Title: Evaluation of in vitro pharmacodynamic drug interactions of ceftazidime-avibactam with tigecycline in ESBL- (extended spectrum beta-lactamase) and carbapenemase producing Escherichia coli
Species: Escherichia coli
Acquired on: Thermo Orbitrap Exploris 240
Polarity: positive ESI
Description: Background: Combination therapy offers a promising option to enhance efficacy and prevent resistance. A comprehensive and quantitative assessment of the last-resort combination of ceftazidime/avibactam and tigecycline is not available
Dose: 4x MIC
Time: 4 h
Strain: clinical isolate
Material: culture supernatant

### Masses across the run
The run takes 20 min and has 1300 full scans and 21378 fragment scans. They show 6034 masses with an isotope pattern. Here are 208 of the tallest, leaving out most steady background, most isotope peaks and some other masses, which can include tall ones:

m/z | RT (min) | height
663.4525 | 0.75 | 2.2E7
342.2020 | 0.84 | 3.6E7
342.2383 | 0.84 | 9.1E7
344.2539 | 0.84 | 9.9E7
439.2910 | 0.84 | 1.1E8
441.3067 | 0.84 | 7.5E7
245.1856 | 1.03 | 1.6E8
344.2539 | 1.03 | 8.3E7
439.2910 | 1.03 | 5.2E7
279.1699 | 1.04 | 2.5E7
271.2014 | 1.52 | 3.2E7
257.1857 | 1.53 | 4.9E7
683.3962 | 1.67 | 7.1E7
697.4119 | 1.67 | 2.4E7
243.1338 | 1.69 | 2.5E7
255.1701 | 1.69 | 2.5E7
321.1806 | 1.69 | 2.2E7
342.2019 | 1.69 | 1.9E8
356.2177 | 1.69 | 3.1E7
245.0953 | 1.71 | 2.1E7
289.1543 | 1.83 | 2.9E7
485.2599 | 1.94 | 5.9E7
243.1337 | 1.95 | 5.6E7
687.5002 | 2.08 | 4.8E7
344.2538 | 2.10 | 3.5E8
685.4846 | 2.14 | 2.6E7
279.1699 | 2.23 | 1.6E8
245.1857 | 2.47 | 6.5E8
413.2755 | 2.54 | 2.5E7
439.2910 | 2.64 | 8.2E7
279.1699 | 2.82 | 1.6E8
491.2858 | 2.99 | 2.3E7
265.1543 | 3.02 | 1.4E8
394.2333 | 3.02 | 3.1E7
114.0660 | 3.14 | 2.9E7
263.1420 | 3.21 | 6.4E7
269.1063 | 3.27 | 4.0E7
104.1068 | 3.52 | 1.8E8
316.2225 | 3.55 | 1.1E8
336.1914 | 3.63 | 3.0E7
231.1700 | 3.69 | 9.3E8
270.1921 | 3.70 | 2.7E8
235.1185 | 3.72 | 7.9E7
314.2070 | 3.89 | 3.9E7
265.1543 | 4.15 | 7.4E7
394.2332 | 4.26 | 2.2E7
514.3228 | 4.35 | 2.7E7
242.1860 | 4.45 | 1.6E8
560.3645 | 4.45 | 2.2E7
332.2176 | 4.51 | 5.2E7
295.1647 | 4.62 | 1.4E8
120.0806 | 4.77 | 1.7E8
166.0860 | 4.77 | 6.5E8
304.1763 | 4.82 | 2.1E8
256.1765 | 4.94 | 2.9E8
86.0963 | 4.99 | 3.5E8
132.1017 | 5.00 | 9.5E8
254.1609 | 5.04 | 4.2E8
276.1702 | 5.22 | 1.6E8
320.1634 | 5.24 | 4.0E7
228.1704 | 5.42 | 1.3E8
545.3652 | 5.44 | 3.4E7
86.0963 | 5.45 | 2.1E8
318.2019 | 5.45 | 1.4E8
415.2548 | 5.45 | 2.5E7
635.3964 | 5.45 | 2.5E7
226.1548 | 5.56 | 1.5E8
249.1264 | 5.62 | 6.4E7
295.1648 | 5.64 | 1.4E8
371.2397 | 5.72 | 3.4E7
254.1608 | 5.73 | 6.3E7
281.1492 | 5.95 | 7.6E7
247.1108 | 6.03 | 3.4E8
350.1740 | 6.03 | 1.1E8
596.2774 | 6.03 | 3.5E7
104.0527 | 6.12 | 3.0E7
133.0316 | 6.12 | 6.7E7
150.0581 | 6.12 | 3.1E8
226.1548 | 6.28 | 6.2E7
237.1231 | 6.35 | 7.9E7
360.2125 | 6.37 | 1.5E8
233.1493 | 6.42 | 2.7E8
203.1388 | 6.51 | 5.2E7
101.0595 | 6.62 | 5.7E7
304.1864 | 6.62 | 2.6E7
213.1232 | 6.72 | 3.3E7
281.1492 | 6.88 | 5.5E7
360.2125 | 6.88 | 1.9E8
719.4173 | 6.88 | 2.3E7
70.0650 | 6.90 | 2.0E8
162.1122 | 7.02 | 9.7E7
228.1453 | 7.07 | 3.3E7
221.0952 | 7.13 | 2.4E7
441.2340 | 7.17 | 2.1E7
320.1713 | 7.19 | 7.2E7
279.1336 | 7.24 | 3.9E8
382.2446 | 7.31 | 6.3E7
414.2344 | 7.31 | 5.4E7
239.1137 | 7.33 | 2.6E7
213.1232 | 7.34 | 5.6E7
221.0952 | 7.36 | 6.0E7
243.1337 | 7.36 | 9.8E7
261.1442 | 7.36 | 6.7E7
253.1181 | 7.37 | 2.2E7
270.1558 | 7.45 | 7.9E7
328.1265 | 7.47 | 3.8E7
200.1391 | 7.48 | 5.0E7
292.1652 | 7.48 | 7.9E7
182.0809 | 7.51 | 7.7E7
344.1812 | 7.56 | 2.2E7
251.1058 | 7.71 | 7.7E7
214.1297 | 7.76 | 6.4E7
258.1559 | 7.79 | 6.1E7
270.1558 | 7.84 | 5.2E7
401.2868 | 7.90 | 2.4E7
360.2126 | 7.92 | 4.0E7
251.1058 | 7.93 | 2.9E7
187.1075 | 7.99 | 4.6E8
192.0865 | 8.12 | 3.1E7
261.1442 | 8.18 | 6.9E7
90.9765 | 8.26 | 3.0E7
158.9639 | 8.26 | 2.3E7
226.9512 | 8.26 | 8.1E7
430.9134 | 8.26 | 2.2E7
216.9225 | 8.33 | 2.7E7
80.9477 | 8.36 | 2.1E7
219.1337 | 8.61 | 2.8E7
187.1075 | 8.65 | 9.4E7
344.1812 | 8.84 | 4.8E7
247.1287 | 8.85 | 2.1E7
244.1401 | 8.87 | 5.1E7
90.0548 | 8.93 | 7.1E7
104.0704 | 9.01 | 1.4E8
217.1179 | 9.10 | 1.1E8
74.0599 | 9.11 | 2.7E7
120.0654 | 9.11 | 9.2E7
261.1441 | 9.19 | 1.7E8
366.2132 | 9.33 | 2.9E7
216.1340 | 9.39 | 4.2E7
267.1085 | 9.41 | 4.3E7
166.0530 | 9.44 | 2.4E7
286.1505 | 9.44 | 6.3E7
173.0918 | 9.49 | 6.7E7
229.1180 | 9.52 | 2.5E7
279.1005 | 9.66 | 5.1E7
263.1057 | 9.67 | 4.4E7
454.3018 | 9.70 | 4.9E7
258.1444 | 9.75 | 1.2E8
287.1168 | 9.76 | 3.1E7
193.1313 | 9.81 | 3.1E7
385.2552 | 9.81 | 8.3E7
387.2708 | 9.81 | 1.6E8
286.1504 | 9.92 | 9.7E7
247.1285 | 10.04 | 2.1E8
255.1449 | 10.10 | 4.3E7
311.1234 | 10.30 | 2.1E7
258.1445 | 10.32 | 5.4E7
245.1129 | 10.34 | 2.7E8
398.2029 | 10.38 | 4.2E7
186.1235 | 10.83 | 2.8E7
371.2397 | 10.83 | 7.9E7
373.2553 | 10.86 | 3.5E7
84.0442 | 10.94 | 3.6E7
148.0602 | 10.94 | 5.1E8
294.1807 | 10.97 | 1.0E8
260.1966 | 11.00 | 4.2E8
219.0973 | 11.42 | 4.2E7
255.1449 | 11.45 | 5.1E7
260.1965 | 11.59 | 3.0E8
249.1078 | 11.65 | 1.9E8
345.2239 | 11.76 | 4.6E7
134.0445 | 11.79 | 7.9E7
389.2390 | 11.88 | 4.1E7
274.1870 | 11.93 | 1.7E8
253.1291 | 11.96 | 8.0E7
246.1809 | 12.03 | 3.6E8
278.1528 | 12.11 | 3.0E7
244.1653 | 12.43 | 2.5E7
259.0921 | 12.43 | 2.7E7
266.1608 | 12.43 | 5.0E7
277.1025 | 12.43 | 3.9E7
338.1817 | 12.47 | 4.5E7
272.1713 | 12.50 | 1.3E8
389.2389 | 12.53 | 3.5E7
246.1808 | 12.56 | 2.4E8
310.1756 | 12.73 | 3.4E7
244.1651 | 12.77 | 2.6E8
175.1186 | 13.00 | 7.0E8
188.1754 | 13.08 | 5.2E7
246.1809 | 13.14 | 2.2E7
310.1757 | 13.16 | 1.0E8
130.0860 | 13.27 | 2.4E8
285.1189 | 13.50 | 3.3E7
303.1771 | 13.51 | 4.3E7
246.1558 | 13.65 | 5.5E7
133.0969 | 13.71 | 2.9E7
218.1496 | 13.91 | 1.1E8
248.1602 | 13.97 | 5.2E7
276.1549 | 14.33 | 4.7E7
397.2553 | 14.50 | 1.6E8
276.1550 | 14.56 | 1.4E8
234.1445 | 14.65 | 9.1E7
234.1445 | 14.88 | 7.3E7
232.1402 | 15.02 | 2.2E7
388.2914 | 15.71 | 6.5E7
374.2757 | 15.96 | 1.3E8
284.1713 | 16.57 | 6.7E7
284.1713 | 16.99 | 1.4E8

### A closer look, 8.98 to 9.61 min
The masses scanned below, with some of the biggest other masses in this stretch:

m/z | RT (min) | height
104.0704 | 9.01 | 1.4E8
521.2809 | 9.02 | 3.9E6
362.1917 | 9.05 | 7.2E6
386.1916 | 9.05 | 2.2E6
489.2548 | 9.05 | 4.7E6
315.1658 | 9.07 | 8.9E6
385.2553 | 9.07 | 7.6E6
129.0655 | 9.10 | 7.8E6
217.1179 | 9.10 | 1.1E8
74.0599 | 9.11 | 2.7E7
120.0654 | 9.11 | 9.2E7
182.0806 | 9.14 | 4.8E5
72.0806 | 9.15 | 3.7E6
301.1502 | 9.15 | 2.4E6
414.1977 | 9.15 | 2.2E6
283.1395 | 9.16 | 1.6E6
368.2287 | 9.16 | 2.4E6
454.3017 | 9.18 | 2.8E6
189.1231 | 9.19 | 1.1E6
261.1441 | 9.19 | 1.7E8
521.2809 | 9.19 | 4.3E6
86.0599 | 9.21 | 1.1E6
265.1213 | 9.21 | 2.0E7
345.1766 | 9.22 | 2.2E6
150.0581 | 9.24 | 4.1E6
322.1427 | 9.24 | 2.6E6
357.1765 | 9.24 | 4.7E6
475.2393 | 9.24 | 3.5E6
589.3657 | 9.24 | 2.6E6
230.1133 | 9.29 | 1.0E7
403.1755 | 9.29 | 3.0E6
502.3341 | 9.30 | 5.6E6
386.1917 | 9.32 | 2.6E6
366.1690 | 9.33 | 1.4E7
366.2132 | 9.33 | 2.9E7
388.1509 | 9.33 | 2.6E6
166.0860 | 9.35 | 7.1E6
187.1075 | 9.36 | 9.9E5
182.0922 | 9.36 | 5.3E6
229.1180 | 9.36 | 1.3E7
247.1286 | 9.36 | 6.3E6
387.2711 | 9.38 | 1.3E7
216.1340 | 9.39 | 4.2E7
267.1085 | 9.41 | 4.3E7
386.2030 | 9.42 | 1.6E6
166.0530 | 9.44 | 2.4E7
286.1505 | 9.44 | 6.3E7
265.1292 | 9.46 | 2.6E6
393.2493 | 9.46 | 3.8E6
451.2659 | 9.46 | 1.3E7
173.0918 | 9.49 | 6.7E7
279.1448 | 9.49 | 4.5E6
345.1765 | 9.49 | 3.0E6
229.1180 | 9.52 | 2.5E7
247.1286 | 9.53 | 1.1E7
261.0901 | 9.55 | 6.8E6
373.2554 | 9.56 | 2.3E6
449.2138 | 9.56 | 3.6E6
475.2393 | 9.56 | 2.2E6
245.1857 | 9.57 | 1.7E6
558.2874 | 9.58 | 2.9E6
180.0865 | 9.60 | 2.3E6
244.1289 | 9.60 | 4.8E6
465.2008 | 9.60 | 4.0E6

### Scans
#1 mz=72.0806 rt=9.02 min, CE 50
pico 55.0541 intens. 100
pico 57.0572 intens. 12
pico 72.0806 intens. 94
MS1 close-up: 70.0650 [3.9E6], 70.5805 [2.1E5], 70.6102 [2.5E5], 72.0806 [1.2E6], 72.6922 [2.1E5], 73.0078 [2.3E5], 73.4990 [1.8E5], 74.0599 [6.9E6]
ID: Composition C4H10N+; not identified further. May be an in-source fragment.
Peak formulas, by exact mass: 55.0541 C4H7+ loss of NH3 | 72.0806 C4H10N+ precursor

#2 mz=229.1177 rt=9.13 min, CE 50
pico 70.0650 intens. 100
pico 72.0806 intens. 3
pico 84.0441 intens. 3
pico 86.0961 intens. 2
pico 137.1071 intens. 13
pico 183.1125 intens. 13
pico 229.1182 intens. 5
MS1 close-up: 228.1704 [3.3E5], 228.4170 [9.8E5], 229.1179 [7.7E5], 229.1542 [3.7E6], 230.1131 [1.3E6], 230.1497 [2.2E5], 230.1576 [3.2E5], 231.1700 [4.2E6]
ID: Composition C10H17N2O4+; not identified further. May be an in-source fragment.
Peak formulas, by exact mass: 70.0650 C4H8N+ | 137.1071 C8H13N2+ loss of C2H4O4 | 183.1125 C9H15N2O2+ loss of CH2O2 | 229.1182 C10H17N2O4+ precursor

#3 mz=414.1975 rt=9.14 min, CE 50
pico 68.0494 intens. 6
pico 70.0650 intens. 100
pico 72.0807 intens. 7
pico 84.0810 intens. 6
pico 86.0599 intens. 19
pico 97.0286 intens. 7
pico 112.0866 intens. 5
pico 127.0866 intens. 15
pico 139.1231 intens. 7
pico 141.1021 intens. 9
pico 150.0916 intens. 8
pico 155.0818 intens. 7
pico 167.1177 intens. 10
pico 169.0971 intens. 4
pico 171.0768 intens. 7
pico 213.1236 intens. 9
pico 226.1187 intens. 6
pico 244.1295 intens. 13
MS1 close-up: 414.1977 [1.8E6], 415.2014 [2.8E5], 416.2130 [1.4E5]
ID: Likely formula C17H27N5O7 ([M+H]+, ion C17H28N5O7+). Class: Polypeptides.
Peak formulas, by exact mass: 68.0494 C4H6N+ | 70.0650 C4H8N+ | 72.0807 C4H10N+ | 84.0810 C5H10N+ | 86.0599 C4H8NO+ | 97.0286 C5H5O2+ | 112.0866 C5H10N3+ | 127.0866 C6H11N2O+ | 139.1231 C8H15N2+ | 141.1021 C7H13N2O+ | 150.0916 C9H12NO+ | 155.0818 C7H11N2O2+ | 167.1177 C9H15N2O+ | 169.0971 C8H13N2O2+ | 171.0768 C7H11N2O3+ | 213.1236 C10H17N2O3+ | 226.1187 C10H16N3O3+ | 244.1295 C10H18N3O4+
Ranked candidates for C17H27N5O7 [M+H]+: 17% CC(NC(=O)C1CCCN1C(=O)CNC(=O)C1CC(O)CN1)C(=O)NCC(=O)O (in silico) | 83% other

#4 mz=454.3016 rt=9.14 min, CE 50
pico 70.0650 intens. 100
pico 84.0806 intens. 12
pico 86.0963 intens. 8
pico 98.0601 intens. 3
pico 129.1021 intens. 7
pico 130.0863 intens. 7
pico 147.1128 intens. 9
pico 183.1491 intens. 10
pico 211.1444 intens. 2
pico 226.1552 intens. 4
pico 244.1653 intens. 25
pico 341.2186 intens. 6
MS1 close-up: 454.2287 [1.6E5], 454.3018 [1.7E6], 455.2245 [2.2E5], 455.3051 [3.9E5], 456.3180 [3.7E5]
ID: Likely formula C22H39N5O5 ([M+H]+, ion C22H40N5O5+).
Peak formulas, by exact mass: 70.0650 C4H8N+ | 84.0806 C5H10N+ | 86.0963 C5H12N+ | 129.1021 C6H13N2O+ | 130.0863 C6H12NO2+ | 147.1128 C6H15N2O2+ | 183.1491 C10H19N2O+ | 226.1552 C11H20N3O2+ | 244.1653 C11H22N3O3+ | 341.2186 C16H29N4O4+
Ranked candidates for C22H39N5O5 [M+H]+: 20% CCC(C)C(N)C(=O)N1CCCC1C(=O)N1CCCC1C(=O)NC(CCCCN)C(=O)O (in silico) | 80% other

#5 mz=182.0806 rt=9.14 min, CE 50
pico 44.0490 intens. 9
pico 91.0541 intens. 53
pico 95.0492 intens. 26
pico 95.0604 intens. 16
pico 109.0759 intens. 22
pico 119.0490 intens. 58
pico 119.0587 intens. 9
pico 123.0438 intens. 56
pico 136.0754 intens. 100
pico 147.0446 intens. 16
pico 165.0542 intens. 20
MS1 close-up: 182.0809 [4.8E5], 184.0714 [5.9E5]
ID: Putatively Tyrosine (C9H11NO3, [M+H]+): NC(Cc1ccc(O)cc1)C(=O)O.
Peak formulas, by exact mass: 91.0541 C7H7+ loss of C2H5NO3 | 95.0492 C6H7O+ loss of C3H5NO2 | 119.0490 C8H7O+ loss of CH5NO2 | 123.0438 C7H7O2+ loss of C2H5NO | 136.0754 C8H10NO+ loss of CH2O2 | 147.0446 C9H7O2+ loss of H2O + NH3 | 165.0542 C9H9O3+ loss of NH3

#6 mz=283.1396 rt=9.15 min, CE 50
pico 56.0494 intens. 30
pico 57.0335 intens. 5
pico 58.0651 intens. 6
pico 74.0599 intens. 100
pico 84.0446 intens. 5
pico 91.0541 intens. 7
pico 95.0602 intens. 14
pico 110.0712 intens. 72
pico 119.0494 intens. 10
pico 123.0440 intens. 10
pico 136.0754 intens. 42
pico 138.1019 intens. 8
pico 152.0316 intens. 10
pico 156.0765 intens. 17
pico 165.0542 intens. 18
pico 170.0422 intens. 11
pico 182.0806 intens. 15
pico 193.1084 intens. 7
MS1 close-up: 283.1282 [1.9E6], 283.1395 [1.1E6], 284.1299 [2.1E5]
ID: Composition C12H19N4O4+; not identified further. This ion alone may not settle the call.
Peak formulas, by exact mass: 56.0494 C3H6N+ | 57.0335 C3H5O+ | 58.0651 C3H8N+ | 74.0599 C3H8NO+ | 84.0446 C4H6NO+ | 91.0541 C7H7+ | 95.0602 C5H7N2+ | 110.0712 C5H8N3+ | 119.0494 C8H7O+ | 123.0440 C7H7O2+ | 136.0754 C8H10NO+ | 138.1019 C7H12N3+ | 156.0765 C6H10N3O2+ | 165.0542 C9H9O3+ | 182.0806 C9H12NO3+ | 193.1084 C9H13N4O+ loss of C3H6O3

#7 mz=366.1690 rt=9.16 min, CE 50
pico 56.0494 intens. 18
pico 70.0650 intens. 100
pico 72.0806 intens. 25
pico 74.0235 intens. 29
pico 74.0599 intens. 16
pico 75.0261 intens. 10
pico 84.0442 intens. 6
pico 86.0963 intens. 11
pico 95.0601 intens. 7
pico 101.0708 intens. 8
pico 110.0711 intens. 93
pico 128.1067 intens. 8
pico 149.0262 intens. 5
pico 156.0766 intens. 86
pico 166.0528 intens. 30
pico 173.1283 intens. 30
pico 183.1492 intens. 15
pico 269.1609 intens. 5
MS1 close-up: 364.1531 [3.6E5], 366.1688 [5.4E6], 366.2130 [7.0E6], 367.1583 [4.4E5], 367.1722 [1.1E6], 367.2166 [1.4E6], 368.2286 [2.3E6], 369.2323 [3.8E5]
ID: Likely formula C14H27N3O6S ([M+H]+, ion C14H28N3O6S+).
Peak formulas, by exact mass: 56.0494 C3H6N+ | 70.0650 C4H8N+ | 72.0806 C4H10N+ | 74.0235 C2H4NO2+ | 74.0599 C3H8NO+ | 84.0442 C4H6NO+ | 86.0963 C5H12N+ | 95.0601 C5H7N2+ | 101.0708 C4H9N2O+ | 110.0711 C5H8N3+ | 128.1067 C7H14NO+ | 149.0262 C5H9O3S+ | 156.0766 C6H10N3O2+ | 166.0528 C5H12NO3S+ | 173.1283 C8H17N2O2+ | 183.1492 C10H19N2O+
Ranked candidates for C14H27N3O6S [M+H]+: 18% CC(C)C(NC(=O)C(N)C(C)O)C(=O)NC(CCS(C)=O)C(=O)O (in silico) | 82% other

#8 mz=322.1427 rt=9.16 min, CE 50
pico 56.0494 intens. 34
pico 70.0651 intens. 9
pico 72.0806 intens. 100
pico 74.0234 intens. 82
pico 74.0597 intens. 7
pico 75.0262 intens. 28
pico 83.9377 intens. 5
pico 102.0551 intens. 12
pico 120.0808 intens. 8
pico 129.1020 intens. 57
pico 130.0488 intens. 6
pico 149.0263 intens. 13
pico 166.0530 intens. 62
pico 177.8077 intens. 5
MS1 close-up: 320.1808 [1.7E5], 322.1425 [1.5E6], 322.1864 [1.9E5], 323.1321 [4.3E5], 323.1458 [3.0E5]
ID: Likely formula C12H23N3O5S ([M+H]+, ion C12H24N3O5S+).
Peak formulas, by exact mass: 56.0494 C3H6N+ | 70.0651 C4H8N+ | 72.0806 C4H10N+ | 74.0234 C2H4NO2+ | 74.0597 C3H8NO+ | 102.0551 C4H8NO2+ | 120.0808 C8H10N+ | 129.1020 C6H13N2O+ | 130.0488 C5H8NO3+ | 149.0263 C5H9O3S+ | 166.0530 C5H12NO3S+
Ranked candidates for C12H23N3O5S [M+H]+: 11% CC(C)C(NC(=O)CN)C(=O)NC(CCS(C)=O)C(=O)O (in silico) | 3% CC(C)C(N)C(=O)NCC(=O)NC(CCS(C)=O)C(=O)O (in silico) | 86% other

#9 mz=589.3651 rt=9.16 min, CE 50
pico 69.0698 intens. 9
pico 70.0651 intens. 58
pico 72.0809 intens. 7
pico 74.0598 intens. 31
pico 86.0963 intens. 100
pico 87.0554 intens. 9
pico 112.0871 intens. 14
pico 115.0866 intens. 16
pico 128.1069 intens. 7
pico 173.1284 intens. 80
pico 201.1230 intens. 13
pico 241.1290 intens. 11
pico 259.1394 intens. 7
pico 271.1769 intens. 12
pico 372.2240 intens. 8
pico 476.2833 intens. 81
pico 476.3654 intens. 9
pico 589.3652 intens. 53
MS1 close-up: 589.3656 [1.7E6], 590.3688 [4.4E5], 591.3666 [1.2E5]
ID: Likely formula C25H48N8O8 ([M+H]+, ion C25H49N8O8+).
Peak formulas, by exact mass: 69.0698 C5H9+ | 70.0651 C4H8N+ | 72.0809 C4H10N+ | 74.0598 C3H8NO+ | 86.0963 C5H12N+ | 87.0554 C3H7N2O+ | 112.0871 C5H10N3+ | 115.0866 C5H11N2O+ | 128.1069 C7H14NO+ | 173.1284 C8H17N2O2+ | 201.1230 C9H17N2O3+ | 241.1290 C10H17N4O3+ | 259.1394 C10H19N4O4+ | 271.1769 C12H23N4O3+ | 372.2240 C16H30N5O5+ | 589.3652 C25H49N8O8+ precursor

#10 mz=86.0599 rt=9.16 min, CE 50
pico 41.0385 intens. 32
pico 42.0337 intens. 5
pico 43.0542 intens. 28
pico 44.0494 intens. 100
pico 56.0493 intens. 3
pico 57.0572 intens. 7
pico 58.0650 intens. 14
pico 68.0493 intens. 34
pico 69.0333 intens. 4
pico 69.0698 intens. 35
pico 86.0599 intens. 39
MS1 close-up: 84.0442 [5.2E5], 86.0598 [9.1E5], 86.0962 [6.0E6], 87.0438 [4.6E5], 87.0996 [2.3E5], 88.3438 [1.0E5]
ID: Likely formula C4H7NO ([M+H]+, ion C4H8NO+).
Peak formulas, by exact mass: 41.0385 C3H5+ loss of CH3NO | 42.0337 C2H4N+ loss of C2H4O | 43.0542 C3H7+ loss of HNCO | 44.0494 C2H6N+ loss of C2H2O | 58.0650 C3H8N+ loss of CO | 68.0493 C4H6N+ loss of H2O | 86.0599 C4H8NO+ precursor
Ranked candidates for C4H7NO [M+H]+: 10% pyrrolidin-3-one, O=C1CCNC1 | 3% 2-methylazetidin-3-one, CC1NCC1=O | 87% other

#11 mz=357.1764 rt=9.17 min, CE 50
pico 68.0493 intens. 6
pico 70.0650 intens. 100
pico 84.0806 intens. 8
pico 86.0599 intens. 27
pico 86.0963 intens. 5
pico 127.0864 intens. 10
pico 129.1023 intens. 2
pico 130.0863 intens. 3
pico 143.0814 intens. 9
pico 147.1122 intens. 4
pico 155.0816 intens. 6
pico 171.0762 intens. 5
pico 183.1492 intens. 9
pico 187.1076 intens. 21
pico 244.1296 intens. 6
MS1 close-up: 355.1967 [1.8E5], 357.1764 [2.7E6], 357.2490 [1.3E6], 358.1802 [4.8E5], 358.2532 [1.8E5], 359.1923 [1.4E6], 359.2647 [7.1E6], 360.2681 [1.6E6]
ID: Likely formula C15H24N4O6 ([M+H]+, ion C15H25N4O6+).
Peak formulas, by exact mass: 68.0493 C4H6N+ | 70.0650 C4H8N+ | 84.0806 C5H10N+ | 86.0599 C4H8NO+ | 86.0963 C5H12N+ | 127.0864 C6H11N2O+ | 143.0814 C6H11N2O2+ | 147.1122 C6H15N2O2+ | 155.0816 C7H11N2O2+ | 171.0762 C7H11N2O3+ | 183.1492 C10H19N2O+ | 187.1076 C8H15N2O3+ | 244.1296 C10H18N3O4+
Ranked candidates for C15H24N4O6 [M+H]+: 18% CC(NC(=O)C1CCCN1C(=O)CNC(=O)C1CC(O)CN1)C(=O)O (in silico) | 82% other

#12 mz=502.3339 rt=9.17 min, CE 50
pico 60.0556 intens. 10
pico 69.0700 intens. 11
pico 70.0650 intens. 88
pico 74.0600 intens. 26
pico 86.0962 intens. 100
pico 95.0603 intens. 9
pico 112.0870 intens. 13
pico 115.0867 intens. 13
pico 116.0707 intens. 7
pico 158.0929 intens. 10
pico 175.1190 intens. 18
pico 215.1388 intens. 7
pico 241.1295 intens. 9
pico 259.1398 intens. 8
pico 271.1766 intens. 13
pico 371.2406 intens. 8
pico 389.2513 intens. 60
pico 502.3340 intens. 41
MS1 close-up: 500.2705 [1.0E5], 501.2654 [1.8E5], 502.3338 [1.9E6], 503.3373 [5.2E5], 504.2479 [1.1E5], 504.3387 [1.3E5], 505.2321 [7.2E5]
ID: Likely formula C22H43N7O6 ([M+H]+, ion C22H44N7O6+).
Peak formulas, by exact mass: 69.0700 C5H9+ | 70.0650 C4H8N+ | 74.0600 C3H8NO+ | 86.0962 C5H12N+ | 95.0603 C5H7N2+ | 112.0870 C5H10N3+ | 115.0867 C5H11N2O+ | 116.0707 C5H10NO2+ | 158.0929 C6H12N3O2+ | 175.1190 C6H15N4O2+ | 215.1388 C10H19N2O3+ | 241.1295 C10H17N4O3+ | 259.1398 C10H19N4O4+ | 271.1766 C12H23N4O3+ | 371.2406 C16H31N6O4+ | 502.3340 C22H44N7O6+ precursor

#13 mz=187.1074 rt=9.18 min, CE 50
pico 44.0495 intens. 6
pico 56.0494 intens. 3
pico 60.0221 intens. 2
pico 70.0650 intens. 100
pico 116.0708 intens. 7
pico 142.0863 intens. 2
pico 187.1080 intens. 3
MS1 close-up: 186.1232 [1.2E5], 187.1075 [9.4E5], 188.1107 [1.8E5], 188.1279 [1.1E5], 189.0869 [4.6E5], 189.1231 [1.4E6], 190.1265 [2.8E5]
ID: Composition C8H15N2O3+; not identified further.
Peak formulas, by exact mass: 44.0495 C2H6N+ | 70.0650 C4H8N+ | 116.0708 C5H10NO2+ loss of C3H5NO | 187.1080 C8H15N2O3+ precursor

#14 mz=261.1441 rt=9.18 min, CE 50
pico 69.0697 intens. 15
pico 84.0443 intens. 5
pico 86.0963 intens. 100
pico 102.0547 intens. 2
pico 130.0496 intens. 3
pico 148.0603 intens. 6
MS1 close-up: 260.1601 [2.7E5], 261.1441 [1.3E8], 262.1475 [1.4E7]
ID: C11H20N2O5, [M+H]+: Leu-Glu or an isomer (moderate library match). CC(C)CC(N)C(=O)NC(CCC(=O)O)C(=O)O The spectrum does not separate it from Isoleucylglutamate (CCC(C)C(N)C(=O)NC(CCC(=O)O)C(=O)O).
Peak formulas, by exact mass: 69.0697 C5H9+ | 84.0443 C4H6NO+ | 86.0963 C5H12N+ | 102.0547 C4H8NO2+ | 130.0496 C5H8NO3+ | 148.0603 C5H10NO4+

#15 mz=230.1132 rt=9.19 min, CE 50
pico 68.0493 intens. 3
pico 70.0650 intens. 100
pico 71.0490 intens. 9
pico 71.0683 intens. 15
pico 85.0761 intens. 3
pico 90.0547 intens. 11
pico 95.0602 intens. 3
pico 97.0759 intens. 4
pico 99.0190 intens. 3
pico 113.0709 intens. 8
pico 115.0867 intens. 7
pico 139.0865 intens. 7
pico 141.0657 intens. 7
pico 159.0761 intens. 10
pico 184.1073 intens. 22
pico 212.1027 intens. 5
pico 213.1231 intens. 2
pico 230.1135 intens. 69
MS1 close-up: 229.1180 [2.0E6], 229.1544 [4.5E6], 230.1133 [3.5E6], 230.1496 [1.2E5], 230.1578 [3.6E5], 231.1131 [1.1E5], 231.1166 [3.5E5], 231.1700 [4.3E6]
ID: Composition C9H16N3O4+; not identified further.
Peak formulas, by exact mass: 70.0650 C4H8N+ | 71.0490 C4H7O+ | 90.0547 C3H8NO2+ | 113.0709 C5H9N2O+ | 115.0867 C5H11N2O+ | 139.0865 C7H11N2O+ loss of C2H5NO3 | 141.0657 C6H9N2O2+ loss of C3H7NO2 | 159.0761 C6H11N2O3+ loss of C3H5NO | 184.1073 C8H14N3O2+ loss of CH2O2 | 212.1027 C9H14N3O3+ loss of H2O | 230.1135 C9H16N3O4+ precursor

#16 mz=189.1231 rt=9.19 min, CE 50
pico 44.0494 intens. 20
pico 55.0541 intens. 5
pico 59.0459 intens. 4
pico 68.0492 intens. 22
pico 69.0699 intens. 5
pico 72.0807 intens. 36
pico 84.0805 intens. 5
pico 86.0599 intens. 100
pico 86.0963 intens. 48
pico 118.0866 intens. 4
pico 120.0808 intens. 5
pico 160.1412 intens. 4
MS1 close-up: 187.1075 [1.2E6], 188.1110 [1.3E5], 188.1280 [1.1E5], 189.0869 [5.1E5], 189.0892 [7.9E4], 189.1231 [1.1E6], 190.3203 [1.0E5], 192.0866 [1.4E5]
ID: Likely formula C8H16N2O3 ([M+H]+, ion C8H17N2O3+).
Peak formulas, by exact mass: 44.0494 C2H6N+ | 55.0541 C4H7+ | 68.0492 C4H6N+ | 69.0699 C5H9+ | 72.0807 C4H10N+ | 84.0805 C5H10N+ | 86.0599 C4H8NO+ | 86.0963 C5H12N+ | 118.0866 C5H12NO2+ loss of C3H5NO

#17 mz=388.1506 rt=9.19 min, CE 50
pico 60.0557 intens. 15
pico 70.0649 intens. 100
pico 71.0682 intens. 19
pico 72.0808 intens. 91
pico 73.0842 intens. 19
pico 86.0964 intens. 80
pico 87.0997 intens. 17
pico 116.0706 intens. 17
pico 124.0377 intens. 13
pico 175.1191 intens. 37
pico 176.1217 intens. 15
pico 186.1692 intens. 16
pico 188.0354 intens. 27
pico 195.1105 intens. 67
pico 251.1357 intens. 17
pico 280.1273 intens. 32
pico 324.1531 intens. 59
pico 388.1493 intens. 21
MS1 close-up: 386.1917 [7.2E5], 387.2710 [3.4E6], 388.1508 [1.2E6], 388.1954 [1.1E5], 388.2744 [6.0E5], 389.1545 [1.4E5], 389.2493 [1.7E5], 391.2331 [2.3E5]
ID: Appears at about the same time as scan 7, and the two masses fit one molecule, C14H27N3O6S, as [M+H]+ there and [M+Na]+ here. That would make the ion C14H27N3NaO6S+.
Peak formulas, by exact mass: 70.0649 C4H8N+ | 72.0808 C4H10N+ | 86.0964 C5H12N+ | 116.0706 C5H10NO2+ | 124.0377 C4H7NNaO2+ | 188.0354 C5H11NNaO3S+ | 195.1105 C8H16N2NaO2+ | 251.1357 C11H20N2NaO3+ | 280.1273 C11H19N3NaO4+ | 324.1531 C13H23N3NaO5+ loss of CH4OS | 388.1493 C14H27N3NaO6S+ precursor

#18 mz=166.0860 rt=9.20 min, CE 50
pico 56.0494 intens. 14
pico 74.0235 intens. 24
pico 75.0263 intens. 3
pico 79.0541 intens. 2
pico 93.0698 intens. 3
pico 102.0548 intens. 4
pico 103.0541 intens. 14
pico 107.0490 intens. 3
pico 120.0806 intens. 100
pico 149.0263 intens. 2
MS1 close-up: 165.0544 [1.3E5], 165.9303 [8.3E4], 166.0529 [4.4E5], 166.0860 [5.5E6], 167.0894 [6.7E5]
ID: Composition C9H12NO2+; not identified further.
Peak formulas, by exact mass: 56.0494 C3H6N+ | 74.0235 C2H4NO2+ loss of C7H8 | 103.0541 C8H7+ loss of CH5NO2 | 120.0806 C8H10N+ loss of CH2O2

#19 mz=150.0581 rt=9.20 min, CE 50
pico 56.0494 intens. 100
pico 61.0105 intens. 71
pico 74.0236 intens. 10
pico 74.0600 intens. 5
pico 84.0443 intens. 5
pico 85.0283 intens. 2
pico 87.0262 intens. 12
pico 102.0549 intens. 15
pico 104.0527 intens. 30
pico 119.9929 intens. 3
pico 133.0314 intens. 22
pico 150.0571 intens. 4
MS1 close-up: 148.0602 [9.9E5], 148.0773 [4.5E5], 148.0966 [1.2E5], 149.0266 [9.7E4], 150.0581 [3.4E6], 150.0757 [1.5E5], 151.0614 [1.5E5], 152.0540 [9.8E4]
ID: Neutral formula C5H11NO2S ([M+H]+); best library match Methionine, SMILES CSCCC(N)C(=O)O.
Peak formulas, by exact mass: 56.0494 C3H6N+ loss of C2H6O2S | 61.0105 C2H5S+ loss of C3H7NO2 | 74.0236 C2H4NO2+ loss of C3H8S | 74.0600 C3H8NO+ loss of C2H4OS | 84.0443 C4H6NO+ | 85.0283 C4H5O2+ | 87.0262 C4H7S+ loss of CH5NO2 | 102.0549 C4H8NO2+ loss of CH4S | 104.0527 C4H10NS+ loss of CH2O2 | 133.0314 C5H9O2S+ loss of NH3 | 150.0571 C5H12NO2S+ precursor

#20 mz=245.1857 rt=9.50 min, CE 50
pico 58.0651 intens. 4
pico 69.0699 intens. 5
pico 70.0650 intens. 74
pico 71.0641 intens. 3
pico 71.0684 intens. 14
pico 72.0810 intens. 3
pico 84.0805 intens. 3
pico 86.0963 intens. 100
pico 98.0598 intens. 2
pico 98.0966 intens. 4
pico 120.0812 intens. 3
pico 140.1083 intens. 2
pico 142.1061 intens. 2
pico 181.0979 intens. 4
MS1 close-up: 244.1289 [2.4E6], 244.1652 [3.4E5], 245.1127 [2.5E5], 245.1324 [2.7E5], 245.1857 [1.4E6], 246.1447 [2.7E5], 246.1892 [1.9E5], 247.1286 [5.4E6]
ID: [M+H]+ of C12H24N2O3; a weak lead is H-Leu-Ile-OH, CCC(C)C(NC(=O)C(N)CC(C)C)C(=O)O or something close to it.
Peak formulas, by exact mass: 58.0651 C3H8N+ | 69.0699 C5H9+ | 70.0650 C4H8N+ | 86.0963 C5H12N+

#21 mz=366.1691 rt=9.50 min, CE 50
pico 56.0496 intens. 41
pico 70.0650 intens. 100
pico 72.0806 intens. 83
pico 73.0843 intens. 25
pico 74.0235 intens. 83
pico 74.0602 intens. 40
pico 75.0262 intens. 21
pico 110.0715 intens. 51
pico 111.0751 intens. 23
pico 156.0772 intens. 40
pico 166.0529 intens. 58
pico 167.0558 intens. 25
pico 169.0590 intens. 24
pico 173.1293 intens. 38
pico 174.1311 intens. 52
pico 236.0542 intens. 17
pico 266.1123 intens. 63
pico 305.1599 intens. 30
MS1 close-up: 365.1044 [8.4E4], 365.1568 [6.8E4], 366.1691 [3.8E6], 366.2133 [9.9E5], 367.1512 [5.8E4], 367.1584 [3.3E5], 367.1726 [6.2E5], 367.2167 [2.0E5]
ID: Likely formula C14H27N3O6S ([M+H]+, ion C14H28N3O6S+). A better scan would help confirm this.
Peak formulas, by exact mass: 56.0496 C3H6N+ | 70.0650 C4H8N+ | 72.0806 C4H10N+ | 74.0235 C2H4NO2+ | 74.0602 C3H8NO+ | 110.0715 C5H8N3+ | 156.0772 C6H10N3O2+ | 166.0529 C5H12NO3S+ | 174.1311 C9H20NS+ | 266.1123 C12H16N3O4+
Ranked candidates for C14H27N3O6S [M+H]+: 16% CC(C)C(NC(=O)C(N)C(C)O)C(=O)NC(CCS(C)=O)C(=O)O (in silico) | 84% other

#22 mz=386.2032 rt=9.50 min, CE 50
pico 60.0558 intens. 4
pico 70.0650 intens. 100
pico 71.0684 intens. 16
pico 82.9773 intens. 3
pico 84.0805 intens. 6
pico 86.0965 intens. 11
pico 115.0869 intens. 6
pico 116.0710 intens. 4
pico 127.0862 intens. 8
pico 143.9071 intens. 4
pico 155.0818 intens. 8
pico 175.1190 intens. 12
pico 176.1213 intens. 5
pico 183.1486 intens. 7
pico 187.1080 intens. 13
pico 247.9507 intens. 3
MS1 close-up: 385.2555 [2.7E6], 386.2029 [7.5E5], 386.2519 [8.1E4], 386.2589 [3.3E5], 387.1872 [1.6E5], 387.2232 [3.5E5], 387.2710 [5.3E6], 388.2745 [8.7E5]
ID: Likely formula C16H27N5O6 ([M+H]+, ion C16H28N5O6+).
Peak formulas, by exact mass: 70.0650 C4H8N+ | 84.0805 C5H10N+ | 86.0965 C5H12N+ | 115.0869 C5H11N2O+ | 127.0862 C6H11N2O+ | 155.0818 C7H11N2O2+ | 175.1190 C6H15N4O2+ | 183.1486 C10H19N2O+ | 187.1080 C8H15N2O3+
Ranked candidates for C16H27N5O6 [M+H]+: 17% CC(N)C(=O)NC(C)C(=O)NCC(=O)N1CCCC1C(=O)NC(C)C(=O)O (in silico) | 83% other

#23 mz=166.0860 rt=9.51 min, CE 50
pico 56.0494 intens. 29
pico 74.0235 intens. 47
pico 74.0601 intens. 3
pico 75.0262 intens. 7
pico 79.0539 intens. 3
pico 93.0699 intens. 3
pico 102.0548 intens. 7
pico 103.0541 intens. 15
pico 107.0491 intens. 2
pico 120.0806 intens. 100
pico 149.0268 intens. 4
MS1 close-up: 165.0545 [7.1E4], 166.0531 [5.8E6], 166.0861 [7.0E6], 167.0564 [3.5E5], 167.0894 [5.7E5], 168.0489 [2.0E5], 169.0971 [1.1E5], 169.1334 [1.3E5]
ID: Composition C9H12NO2+; not identified further. A better scan would help confirm this.
Peak formulas, by exact mass: 56.0494 C3H6N+ | 74.0235 C2H4NO2+ loss of C7H8 | 102.0548 C4H8NO2+ loss of C5H4 | 103.0541 C8H7+ loss of CH5NO2 | 120.0806 C8H10N+ loss of CH2O2

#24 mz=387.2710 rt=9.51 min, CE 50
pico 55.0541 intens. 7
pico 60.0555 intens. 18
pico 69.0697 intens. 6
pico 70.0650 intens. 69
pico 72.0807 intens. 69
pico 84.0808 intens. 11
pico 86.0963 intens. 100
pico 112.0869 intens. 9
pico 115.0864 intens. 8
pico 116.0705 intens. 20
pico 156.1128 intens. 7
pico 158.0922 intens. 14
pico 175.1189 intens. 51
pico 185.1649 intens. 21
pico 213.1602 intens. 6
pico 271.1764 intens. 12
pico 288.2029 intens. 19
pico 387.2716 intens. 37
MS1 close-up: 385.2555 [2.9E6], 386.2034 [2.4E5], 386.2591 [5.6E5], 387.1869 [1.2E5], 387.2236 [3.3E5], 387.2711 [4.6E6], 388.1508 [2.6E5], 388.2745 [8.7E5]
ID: [M+H]+ of C17H34N6O4; a weak lead is VIR, CCC(C)C(NC(=O)C(N)C(C)C)C(=O)NC(CCCN=C(N)N)C(=O)O or something close to it. Class: Polypeptides.
Peak formulas, by exact mass: 55.0541 C4H7+ | 69.0697 C5H9+ | 70.0650 C4H8N+ | 72.0807 C4H10N+ | 84.0808 C5H10N+ | 86.0963 C5H12N+ | 112.0869 C5H10N3+ | 115.0864 C5H11N2O+ | 116.0705 C5H10NO2+ | 156.1128 C7H14N3O+ | 158.0922 C6H12N3O2+ | 175.1189 C6H15N4O2+ | 185.1649 C10H21N2O+ | 213.1602 C11H21N2O2+ | 271.1764 C12H23N4O3+ | 288.2029 C12H26N5O3+ loss of C5H9NO | 387.2716 C17H35N6O4+ precursor
Ranked candidates for C17H34N6O4 [M+H]+: 18% VIR, CCC(C)C(NC(=O)C(N)C(C)C)C(=O)NC(CCCN=C(N)N)C(=O)O | 10% valylleucylarginine, CC(C)CC(NC(=O)C(N)C(C)C)C(=O)NC(CCCN=C(N)N)C(=O)O | 72% other

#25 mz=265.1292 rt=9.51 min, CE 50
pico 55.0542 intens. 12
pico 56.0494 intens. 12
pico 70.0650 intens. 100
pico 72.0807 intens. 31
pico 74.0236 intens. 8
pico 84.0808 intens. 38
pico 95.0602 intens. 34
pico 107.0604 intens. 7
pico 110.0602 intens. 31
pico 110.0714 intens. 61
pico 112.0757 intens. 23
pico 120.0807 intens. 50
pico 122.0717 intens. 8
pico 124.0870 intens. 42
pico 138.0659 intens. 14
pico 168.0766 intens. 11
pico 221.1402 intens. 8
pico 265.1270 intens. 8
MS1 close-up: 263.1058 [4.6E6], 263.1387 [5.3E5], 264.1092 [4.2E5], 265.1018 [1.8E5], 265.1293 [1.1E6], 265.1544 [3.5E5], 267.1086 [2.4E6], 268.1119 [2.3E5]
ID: Best ion formula, uncertain: C12H17N4O3+.
Peak formulas, by exact mass: 55.0542 C4H7+ | 56.0494 C3H6N+ | 70.0650 C4H8N+ | 72.0807 C4H10N+ | 74.0236 C2H4NO2+ | 84.0808 C5H10N+ | 95.0602 C5H7N2+ | 107.0604 C6H7N2+ | 110.0602 C6H8NO+ | 110.0714 C5H8N3+ | 112.0757 C6H10NO+ | 120.0807 C8H10N+ | 122.0717 C6H8N3+ | 124.0870 C6H10N3+ | 138.0659 C6H8N3O+ | 168.0766 C7H10N3O2+ loss of C5H7NO | 265.1270 C12H17N4O3+ precursor

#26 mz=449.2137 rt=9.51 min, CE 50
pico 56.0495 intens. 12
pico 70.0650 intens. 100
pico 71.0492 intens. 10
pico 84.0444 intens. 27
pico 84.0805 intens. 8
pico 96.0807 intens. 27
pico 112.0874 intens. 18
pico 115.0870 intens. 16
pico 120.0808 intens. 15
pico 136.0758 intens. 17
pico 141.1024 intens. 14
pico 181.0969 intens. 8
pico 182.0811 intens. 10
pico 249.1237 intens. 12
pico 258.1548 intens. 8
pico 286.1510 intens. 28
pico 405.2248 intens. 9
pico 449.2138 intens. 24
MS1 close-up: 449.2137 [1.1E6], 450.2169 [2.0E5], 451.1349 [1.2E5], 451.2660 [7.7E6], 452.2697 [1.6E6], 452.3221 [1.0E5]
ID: Best ion formula, uncertain: C20H29N6O6+.
Peak formulas, by exact mass: 56.0495 C3H6N+ | 70.0650 C4H8N+ | 71.0492 C4H7O+ | 84.0444 C4H6NO+ | 84.0805 C5H10N+ | 96.0807 C6H10N+ | 112.0874 C5H10N3+ | 115.0870 C5H11N2O+ | 120.0808 C8H10N+ | 136.0758 C8H10NO+ | 141.1024 C7H13N2O+ | 181.0969 C9H13N2O2+ | 182.0811 C9H12NO3+ | 249.1237 C13H17N2O3+ | 286.1510 C11H20N5O4+ | 405.2248 C19H29N6O4+ loss of CO2 | 449.2138 C20H29N6O6+ precursor

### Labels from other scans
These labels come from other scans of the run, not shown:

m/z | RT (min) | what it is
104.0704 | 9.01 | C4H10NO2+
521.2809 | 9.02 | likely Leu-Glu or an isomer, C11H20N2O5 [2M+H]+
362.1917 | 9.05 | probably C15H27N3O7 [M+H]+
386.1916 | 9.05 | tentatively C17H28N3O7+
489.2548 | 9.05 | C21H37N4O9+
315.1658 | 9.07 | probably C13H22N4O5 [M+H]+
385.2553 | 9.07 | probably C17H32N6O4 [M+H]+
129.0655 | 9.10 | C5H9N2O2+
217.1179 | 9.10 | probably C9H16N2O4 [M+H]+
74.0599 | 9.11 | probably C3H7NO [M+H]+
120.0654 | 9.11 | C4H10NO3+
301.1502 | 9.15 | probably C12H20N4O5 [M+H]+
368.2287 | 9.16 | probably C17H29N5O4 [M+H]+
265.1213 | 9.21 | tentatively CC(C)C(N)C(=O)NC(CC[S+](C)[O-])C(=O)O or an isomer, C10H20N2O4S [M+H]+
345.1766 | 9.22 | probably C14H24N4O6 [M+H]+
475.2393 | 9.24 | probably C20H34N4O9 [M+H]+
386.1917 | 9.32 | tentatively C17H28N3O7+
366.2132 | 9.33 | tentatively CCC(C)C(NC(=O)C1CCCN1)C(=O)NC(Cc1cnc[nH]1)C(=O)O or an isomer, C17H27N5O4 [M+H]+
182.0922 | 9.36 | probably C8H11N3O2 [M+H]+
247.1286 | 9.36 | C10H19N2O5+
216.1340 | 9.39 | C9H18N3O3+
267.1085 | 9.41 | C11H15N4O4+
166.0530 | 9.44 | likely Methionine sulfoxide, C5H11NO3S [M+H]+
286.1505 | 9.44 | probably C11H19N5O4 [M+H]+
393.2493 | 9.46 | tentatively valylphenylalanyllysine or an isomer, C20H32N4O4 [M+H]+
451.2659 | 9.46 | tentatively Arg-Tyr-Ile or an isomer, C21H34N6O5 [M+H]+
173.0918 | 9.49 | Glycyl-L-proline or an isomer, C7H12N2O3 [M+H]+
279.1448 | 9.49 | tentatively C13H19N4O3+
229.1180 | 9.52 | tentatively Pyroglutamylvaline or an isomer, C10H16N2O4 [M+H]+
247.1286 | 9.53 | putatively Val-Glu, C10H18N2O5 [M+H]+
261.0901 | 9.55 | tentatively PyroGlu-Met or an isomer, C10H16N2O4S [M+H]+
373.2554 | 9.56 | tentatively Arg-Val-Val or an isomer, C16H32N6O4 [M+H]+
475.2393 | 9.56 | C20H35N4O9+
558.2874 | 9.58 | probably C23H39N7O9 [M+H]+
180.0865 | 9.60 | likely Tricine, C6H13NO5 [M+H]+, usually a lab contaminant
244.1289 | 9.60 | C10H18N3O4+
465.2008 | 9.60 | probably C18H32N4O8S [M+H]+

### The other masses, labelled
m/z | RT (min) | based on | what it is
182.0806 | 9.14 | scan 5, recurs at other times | putatively Tyrosine, C9H11NO3 [M+H]+ (perhaps background, or a peak's tail)
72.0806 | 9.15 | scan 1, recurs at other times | C4H10N+ (perhaps background, or a peak's tail)
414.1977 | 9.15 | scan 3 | probably C17H27N5O7 [M+H]+
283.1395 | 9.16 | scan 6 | probably C12H19N4O4+
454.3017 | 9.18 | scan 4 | probably C22H39N5O5 [M+H]+
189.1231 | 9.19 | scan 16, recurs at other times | probably C8H16N2O3 [M+H]+ (perhaps background, or a peak's tail)
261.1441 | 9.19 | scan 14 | tentatively Leu-Glu or an isomer, C11H20N2O5 [M+H]+
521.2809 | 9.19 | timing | probably [2M+H]+ of the molecule that gives 261.1441 (tentatively Leu-Glu or an isomer)
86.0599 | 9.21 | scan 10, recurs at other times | probably C4H7NO [M+H]+ (perhaps background, or a peak's tail)
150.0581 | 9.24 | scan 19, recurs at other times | putatively Methionine, C5H11NO2S [M+H]+ (perhaps background, or a peak's tail)
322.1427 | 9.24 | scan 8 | probably C12H23N3O5S [M+H]+
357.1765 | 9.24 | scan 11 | probably C15H24N4O6 [M+H]+
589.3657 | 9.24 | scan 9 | probably C25H48N8O8 [M+H]+
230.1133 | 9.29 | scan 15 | C9H16N3O4+
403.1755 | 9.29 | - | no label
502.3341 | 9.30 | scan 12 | probably C22H43N7O6 [M+H]+
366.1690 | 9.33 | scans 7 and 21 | probably C14H27N3O6S [M+H]+
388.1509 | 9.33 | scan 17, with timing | probably [M+Na]+ of the molecule that gives 366.1690 (C14H27N3O6S)
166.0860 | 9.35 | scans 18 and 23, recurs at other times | C9H12NO2+ (perhaps background, or a peak's tail)
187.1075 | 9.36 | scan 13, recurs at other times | C8H15N2O3+ (perhaps background, or a peak's tail)
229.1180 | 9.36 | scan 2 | C10H17N2O4+
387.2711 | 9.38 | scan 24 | tentatively VIR or an isomer, C17H34N6O4 [M+H]+
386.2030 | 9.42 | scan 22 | probably C16H27N5O6 [M+H]+
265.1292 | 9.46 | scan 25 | tentatively C12H17N4O3+
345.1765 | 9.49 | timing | probably [2M+H]+ of the molecule that gives 173.0918 (Glycyl-L-proline or an isomer)
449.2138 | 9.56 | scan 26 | tentatively C20H29N6O6+
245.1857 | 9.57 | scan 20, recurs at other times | tentatively H-Leu-Ile-OH or an isomer, C12H24N2O3 [M+H]+ (perhaps background, or a peak's tail)

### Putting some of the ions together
- At 9.19 min, 2 masses probably come from one molecule, tentatively Leu-Glu or an isomer (C11H20N2O5): 261.1441 [M+H]+ and 521.2809 [2M+H]+.
- At 9.33 min, 2 masses probably come from one molecule, C14H27N3O6S: 366.1690 [M+H]+ and 388.1509 [M+Na]+.
- At 9.49 min, 2 masses probably come from one molecule, Glycyl-L-proline or an isomer (C7H12N2O3): 173.0918 [M+H]+ and 345.1765 [2M+H]+.